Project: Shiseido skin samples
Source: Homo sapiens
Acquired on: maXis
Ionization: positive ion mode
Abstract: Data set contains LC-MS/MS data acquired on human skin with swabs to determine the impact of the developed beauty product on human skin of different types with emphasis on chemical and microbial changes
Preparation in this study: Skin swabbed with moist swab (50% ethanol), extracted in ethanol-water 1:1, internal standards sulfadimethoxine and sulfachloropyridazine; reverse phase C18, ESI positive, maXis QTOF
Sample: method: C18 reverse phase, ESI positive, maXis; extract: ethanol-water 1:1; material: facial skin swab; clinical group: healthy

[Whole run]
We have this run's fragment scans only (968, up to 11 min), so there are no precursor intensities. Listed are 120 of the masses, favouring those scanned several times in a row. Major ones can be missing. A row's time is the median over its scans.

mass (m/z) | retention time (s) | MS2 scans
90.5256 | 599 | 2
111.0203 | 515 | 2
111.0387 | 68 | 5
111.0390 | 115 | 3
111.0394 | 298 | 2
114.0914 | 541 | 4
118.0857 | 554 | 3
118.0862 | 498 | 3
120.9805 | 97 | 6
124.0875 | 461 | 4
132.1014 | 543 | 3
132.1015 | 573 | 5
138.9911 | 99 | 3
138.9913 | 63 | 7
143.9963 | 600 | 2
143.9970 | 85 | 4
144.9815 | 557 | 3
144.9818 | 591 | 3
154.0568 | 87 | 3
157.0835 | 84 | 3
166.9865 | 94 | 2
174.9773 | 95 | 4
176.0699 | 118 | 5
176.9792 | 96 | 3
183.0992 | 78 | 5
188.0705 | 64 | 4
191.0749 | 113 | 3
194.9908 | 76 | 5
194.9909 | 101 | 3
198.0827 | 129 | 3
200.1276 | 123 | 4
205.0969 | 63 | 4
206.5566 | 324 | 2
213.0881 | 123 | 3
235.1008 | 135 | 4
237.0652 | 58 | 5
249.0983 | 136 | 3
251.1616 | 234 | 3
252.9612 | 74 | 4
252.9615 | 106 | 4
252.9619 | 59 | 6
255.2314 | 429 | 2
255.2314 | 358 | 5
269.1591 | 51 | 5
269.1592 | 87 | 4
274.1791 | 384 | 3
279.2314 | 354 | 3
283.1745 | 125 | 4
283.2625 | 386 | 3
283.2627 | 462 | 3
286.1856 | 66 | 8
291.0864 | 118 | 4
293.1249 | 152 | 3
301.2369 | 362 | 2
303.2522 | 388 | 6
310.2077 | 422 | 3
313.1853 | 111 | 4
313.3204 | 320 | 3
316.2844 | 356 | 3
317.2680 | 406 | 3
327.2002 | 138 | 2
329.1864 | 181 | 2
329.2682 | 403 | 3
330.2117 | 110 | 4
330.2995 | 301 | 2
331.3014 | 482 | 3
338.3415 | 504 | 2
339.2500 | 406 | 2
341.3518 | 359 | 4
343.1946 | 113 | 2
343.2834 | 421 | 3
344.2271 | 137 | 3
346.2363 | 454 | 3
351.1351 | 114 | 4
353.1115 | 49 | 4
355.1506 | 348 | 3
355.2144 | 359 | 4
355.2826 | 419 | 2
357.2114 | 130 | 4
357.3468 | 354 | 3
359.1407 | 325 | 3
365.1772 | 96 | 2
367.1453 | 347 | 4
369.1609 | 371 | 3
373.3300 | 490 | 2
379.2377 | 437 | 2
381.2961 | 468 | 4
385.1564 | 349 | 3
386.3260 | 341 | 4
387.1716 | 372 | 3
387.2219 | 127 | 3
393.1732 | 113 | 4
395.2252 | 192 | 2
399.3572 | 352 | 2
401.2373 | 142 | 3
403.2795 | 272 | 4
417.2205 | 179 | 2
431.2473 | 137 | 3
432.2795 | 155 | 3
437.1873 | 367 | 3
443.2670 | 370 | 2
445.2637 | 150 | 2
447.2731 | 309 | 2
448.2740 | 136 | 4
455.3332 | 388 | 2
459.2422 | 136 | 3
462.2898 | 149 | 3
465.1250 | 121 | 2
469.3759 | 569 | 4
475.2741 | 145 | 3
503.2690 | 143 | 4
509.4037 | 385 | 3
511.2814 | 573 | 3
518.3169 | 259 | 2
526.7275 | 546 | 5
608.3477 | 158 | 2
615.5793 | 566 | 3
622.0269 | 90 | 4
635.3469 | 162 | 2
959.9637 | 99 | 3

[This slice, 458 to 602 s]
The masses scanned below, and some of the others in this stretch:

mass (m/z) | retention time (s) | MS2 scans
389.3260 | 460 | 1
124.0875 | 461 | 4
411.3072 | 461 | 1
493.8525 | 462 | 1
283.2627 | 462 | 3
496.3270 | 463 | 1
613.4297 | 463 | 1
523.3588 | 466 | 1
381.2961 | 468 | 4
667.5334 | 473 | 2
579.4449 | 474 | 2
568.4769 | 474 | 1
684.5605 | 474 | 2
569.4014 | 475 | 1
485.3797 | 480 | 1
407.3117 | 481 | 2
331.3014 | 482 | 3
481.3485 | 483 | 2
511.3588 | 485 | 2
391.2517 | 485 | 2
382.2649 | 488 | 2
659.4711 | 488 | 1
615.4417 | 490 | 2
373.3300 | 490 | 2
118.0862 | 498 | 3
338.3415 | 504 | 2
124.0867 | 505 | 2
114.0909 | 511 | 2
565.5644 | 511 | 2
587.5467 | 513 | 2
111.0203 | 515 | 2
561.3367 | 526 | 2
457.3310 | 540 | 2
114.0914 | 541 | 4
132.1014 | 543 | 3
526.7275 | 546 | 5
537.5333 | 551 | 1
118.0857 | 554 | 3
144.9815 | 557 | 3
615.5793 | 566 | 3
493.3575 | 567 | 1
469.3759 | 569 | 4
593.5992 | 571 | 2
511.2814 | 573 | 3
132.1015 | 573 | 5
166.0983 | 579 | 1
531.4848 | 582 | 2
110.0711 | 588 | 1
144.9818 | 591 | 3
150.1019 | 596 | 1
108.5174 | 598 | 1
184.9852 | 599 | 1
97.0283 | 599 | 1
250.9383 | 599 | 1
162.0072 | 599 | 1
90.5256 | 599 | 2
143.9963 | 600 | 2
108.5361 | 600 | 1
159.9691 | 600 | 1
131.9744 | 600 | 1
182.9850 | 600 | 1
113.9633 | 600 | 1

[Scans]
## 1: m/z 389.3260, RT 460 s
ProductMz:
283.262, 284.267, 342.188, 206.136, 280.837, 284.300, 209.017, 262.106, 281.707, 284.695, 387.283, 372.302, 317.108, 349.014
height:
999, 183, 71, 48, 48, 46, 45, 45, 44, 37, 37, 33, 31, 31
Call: Tentatively 2-[2-(2-hydroxyethoxy)ethoxy]ethyl hexadecanoate, CCCCCCCCCCCCCCCC(=O)OCCOCCOCCO or a related isomer (C22H44O5, [M+H]+).
Assigned peaks: 283.262 = C18H35O2+

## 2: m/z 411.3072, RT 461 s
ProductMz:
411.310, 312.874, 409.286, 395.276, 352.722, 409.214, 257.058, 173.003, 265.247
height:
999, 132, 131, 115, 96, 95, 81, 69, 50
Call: Comes out with scan 1, and together they fit one molecule, C22H44O5, as [M+H]+ there and [M+Na]+ here. Going by this scan only: Tentative composition C24H43O5+. This scan alone may not settle the call.

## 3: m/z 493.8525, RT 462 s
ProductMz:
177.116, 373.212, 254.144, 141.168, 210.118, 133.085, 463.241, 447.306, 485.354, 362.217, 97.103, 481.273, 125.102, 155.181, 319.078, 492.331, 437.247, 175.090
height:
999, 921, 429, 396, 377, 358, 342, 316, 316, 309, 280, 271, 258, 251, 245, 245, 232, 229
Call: Fragments with one fitting formula: 155.181 C11H23+, 97.103 C7H13+.

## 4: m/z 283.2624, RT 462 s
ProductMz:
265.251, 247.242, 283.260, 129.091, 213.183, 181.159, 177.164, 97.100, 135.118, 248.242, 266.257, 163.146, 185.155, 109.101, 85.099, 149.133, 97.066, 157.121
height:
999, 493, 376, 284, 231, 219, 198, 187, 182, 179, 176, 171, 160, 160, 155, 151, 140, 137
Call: Likely the lipid FA 18:1 (C18H34O2, [M+H]+).
Assigned peaks: 265.251 = C18H33O+ (loss of H2O); 247.242 = C18H31+ (loss of 2 H2O); 213.183 = C13H25O2+ (loss of C5H10); 185.155 = C11H21O2+ (loss of C7H14); 181.159 = C12H21O+; 157.121 = C9H17O2+; 149.133 = C11H17+; 135.118 = C10H15+; 129.091 = C7H13O2+; 109.101 = C8H13+; 97.100 = C7H13+; 97.066 = C6H9O+

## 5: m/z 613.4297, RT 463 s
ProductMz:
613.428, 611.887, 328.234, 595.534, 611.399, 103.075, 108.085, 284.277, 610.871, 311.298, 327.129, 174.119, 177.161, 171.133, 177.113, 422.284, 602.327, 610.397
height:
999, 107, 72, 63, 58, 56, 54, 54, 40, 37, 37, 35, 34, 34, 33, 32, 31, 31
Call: Tentative composition C32H62NaO9+. Another ion of the same compound would help confirm this.

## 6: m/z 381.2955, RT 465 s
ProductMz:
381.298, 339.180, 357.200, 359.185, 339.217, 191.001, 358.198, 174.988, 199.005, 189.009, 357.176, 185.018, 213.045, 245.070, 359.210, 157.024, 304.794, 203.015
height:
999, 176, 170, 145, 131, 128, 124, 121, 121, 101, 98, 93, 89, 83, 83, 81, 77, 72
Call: Tentative composition C21H42NaO4+. Another ion of the same compound would help confirm this. Some main peaks are unassigned, so the spectrum may be mixed.

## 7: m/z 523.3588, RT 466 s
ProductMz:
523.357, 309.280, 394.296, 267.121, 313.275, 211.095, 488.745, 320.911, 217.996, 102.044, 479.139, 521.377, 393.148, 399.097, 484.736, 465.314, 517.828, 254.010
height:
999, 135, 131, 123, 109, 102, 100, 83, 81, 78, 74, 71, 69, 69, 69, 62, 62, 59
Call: Composition C28H52NaO7+; not identified further. Another ion of the same compound would help confirm this.

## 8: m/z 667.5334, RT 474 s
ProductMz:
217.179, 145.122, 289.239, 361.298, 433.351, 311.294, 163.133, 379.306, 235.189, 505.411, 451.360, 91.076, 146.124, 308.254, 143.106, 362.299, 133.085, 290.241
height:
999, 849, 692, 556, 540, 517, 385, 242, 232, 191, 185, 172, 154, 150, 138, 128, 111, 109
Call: Fragments with one fitting formula: 91.076 C4H11O2+.

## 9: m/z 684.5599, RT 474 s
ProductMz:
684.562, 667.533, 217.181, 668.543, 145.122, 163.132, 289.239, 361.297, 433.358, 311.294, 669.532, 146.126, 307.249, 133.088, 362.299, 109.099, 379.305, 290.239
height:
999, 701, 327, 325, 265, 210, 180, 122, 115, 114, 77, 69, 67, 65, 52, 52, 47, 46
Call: Formula candidates: C43H74NO5+, score 0.44. Losses from the precursor: NH3 to 667.533. Fragments with one fitting formula: 163.132 C8H19O3+.

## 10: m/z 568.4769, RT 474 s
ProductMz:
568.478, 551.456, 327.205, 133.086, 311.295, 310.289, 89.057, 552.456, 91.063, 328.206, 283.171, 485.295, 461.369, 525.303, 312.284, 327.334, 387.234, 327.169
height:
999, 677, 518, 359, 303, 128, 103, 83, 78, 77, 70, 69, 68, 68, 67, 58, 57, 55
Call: Tentatively CCCCCCCCCCCCCCCCOCCOCCOCCOCCOCCOCCOCCO or a related isomer (C30H62O8, [M+NH4]+). Likely class: Organooxygen compounds. This scan alone may not settle the call.
Assigned peaks: 568.478 = precursor; 551.456 = C30H63O8+ (loss of NH3); 327.205 = C14H31O8+; 311.295 = C20H39O2+

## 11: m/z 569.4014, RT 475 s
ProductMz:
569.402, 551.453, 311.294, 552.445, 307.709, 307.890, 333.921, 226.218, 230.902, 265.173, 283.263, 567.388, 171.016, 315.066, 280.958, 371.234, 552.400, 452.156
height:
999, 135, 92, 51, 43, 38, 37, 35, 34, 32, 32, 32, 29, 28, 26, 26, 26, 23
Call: Tentative composition C30H58NaO8+. Another ion of the same compound would help confirm this.

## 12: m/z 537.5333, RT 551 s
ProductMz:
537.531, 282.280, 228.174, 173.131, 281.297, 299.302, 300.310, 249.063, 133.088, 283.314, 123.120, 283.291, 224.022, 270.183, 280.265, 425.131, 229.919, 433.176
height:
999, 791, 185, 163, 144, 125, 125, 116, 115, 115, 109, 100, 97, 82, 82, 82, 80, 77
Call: Formula candidates: C34H69N2O2+, score 0.15.

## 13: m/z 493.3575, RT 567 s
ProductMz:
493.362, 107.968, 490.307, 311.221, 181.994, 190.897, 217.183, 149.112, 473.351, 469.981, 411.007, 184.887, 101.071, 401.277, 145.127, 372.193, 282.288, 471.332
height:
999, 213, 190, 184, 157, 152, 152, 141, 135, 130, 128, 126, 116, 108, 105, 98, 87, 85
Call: Losses from the precursor: HF to 473.351. Fragments with one fitting formula: 101.071 C4H9N2O+.

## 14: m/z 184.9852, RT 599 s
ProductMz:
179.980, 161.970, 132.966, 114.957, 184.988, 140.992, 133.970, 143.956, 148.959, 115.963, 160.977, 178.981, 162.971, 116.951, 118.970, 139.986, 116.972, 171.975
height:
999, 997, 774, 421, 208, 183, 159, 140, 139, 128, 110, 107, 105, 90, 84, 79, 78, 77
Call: Reads as inorganic or metal-containing ion.

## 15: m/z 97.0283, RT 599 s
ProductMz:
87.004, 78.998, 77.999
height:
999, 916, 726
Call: Tentative composition C5H5O2+. This scan alone may not settle the call. Some main peaks are unassigned, so the spectrum may be mixed.

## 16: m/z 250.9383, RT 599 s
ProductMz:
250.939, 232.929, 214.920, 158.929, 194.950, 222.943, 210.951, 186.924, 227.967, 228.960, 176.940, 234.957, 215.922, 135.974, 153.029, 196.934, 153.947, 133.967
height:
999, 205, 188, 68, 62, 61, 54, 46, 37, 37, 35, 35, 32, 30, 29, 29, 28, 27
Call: Tentative composition C4H5NaO7PS+. This scan alone may not settle the call.

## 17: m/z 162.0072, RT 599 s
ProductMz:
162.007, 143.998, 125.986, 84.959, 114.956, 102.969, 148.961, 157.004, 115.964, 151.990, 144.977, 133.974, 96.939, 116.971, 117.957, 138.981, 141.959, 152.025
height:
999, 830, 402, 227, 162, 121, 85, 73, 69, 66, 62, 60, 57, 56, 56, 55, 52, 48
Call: Reads as inorganic or metal-containing ion. This scan alone may not settle the call.

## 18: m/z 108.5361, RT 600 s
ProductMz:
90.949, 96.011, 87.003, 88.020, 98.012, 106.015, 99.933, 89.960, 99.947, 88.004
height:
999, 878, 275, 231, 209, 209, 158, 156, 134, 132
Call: Reads as inorganic or metal-containing ion. This scan alone may not settle the call.

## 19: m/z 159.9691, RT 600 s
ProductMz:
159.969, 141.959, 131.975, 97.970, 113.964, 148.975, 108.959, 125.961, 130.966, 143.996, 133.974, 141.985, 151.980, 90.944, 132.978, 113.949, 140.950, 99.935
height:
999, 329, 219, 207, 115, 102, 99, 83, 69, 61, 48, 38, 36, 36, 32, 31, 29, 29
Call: Reads as inorganic or metal-containing ion. This scan alone may not settle the call.

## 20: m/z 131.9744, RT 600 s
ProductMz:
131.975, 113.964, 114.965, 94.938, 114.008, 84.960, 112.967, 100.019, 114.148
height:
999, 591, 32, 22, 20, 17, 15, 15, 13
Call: Reads as inorganic or metal-containing ion.

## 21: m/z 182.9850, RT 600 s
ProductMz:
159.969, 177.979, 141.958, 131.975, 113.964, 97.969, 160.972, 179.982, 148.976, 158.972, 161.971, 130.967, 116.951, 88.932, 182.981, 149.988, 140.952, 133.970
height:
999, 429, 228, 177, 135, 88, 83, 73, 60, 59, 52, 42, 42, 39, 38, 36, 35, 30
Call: Reads as inorganic or metal-containing ion.

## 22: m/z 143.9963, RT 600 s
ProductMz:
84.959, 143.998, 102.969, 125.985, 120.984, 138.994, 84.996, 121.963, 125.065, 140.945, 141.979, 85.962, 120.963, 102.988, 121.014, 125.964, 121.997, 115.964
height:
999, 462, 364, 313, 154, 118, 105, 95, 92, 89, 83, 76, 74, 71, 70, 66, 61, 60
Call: Reads as inorganic or metal-containing ion.

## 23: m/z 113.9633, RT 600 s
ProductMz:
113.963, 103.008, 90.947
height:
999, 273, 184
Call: Reads as inorganic or metal-containing ion. This scan alone may not settle the call.

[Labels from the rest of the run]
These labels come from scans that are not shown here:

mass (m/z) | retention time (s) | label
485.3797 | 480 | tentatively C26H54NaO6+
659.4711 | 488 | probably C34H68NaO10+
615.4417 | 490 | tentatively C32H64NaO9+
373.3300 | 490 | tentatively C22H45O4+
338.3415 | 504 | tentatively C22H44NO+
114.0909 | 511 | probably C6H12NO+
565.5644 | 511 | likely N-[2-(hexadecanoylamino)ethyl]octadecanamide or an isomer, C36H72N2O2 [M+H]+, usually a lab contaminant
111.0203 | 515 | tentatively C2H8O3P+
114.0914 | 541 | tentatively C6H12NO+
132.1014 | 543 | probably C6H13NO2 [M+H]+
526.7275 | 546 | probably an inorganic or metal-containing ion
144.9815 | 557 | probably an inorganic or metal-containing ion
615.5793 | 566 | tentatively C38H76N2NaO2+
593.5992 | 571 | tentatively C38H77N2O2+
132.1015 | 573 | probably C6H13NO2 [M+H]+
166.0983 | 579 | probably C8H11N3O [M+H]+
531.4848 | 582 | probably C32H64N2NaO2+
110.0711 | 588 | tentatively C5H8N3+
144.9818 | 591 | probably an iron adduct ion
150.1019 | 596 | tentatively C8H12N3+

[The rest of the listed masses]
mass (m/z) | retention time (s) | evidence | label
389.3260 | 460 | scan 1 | tentatively 2-[2-(2-hydroxyethoxy)ethoxy]ethyl hexadecanoate or an isomer, C22H44O5 [M+H]+, usually a lab contaminant
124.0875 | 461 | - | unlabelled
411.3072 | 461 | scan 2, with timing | tentatively C24H43O5+, though it may just be [M+Na]+ of the molecule that gives 389.3260 (C22H44O5), usually a lab contaminant
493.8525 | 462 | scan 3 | unlabelled
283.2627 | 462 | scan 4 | likely FA 18:1, C18H34O2 [M+H]+
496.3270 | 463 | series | probably a PEG-type polymer or detergent, in a series 44.026 Da apart in neutral mass
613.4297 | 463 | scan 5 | tentatively C32H62NaO9+
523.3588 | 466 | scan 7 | probably C28H52NaO7+
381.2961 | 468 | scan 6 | tentatively C21H42NaO4+ (the spectrum may be mixed)
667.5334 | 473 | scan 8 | unlabelled
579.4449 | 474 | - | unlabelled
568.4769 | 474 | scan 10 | tentatively CCCCCCCCCCCCCCCCOCCOCCOCCOCCOCCOCCOCCO or an isomer, C30H62O8 [M+NH4]+, usually a lab contaminant
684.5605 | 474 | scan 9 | unlabelled
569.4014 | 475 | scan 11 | tentatively C30H58NaO8+
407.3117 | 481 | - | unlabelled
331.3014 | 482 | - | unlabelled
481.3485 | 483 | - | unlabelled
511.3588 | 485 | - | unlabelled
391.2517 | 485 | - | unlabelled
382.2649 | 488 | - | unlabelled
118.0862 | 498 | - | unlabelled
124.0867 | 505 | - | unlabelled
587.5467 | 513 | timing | probably [M+Na]+ of the molecule that gives 565.5644 (likely N-[2-(hexadecanoylamino)ethyl]octadecanamide or an isomer), usually a lab contaminant
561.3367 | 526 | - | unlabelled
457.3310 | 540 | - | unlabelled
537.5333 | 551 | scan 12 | unlabelled
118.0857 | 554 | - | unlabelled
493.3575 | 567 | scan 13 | unlabelled
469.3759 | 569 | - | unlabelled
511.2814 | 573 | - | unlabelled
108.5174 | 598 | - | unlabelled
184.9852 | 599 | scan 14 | probably an inorganic or metal-containing ion
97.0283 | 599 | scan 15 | tentatively C5H5O2+ (the spectrum may be mixed)
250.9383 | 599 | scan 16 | tentatively C4H5NaO7PS+
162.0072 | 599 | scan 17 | probably an inorganic or metal-containing ion
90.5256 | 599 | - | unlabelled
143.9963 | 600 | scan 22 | probably an inorganic or metal-containing ion
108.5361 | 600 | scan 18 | probably an inorganic or metal-containing ion
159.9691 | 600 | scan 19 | probably an inorganic or metal-containing ion
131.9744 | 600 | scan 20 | probably an inorganic or metal-containing ion
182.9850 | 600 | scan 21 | probably an inorganic or metal-containing ion
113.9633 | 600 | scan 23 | probably an inorganic or metal-containing ion

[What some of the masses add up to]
- At 511 s, 2 masses probably come from one molecule, likely N-[2-(hexadecanoylamino)ethyl]octadecanamide or an isomer (C36H72N2O2), usually a lab contaminant: 565.5644 [M+H]+ and 587.5467 [M+Na]+.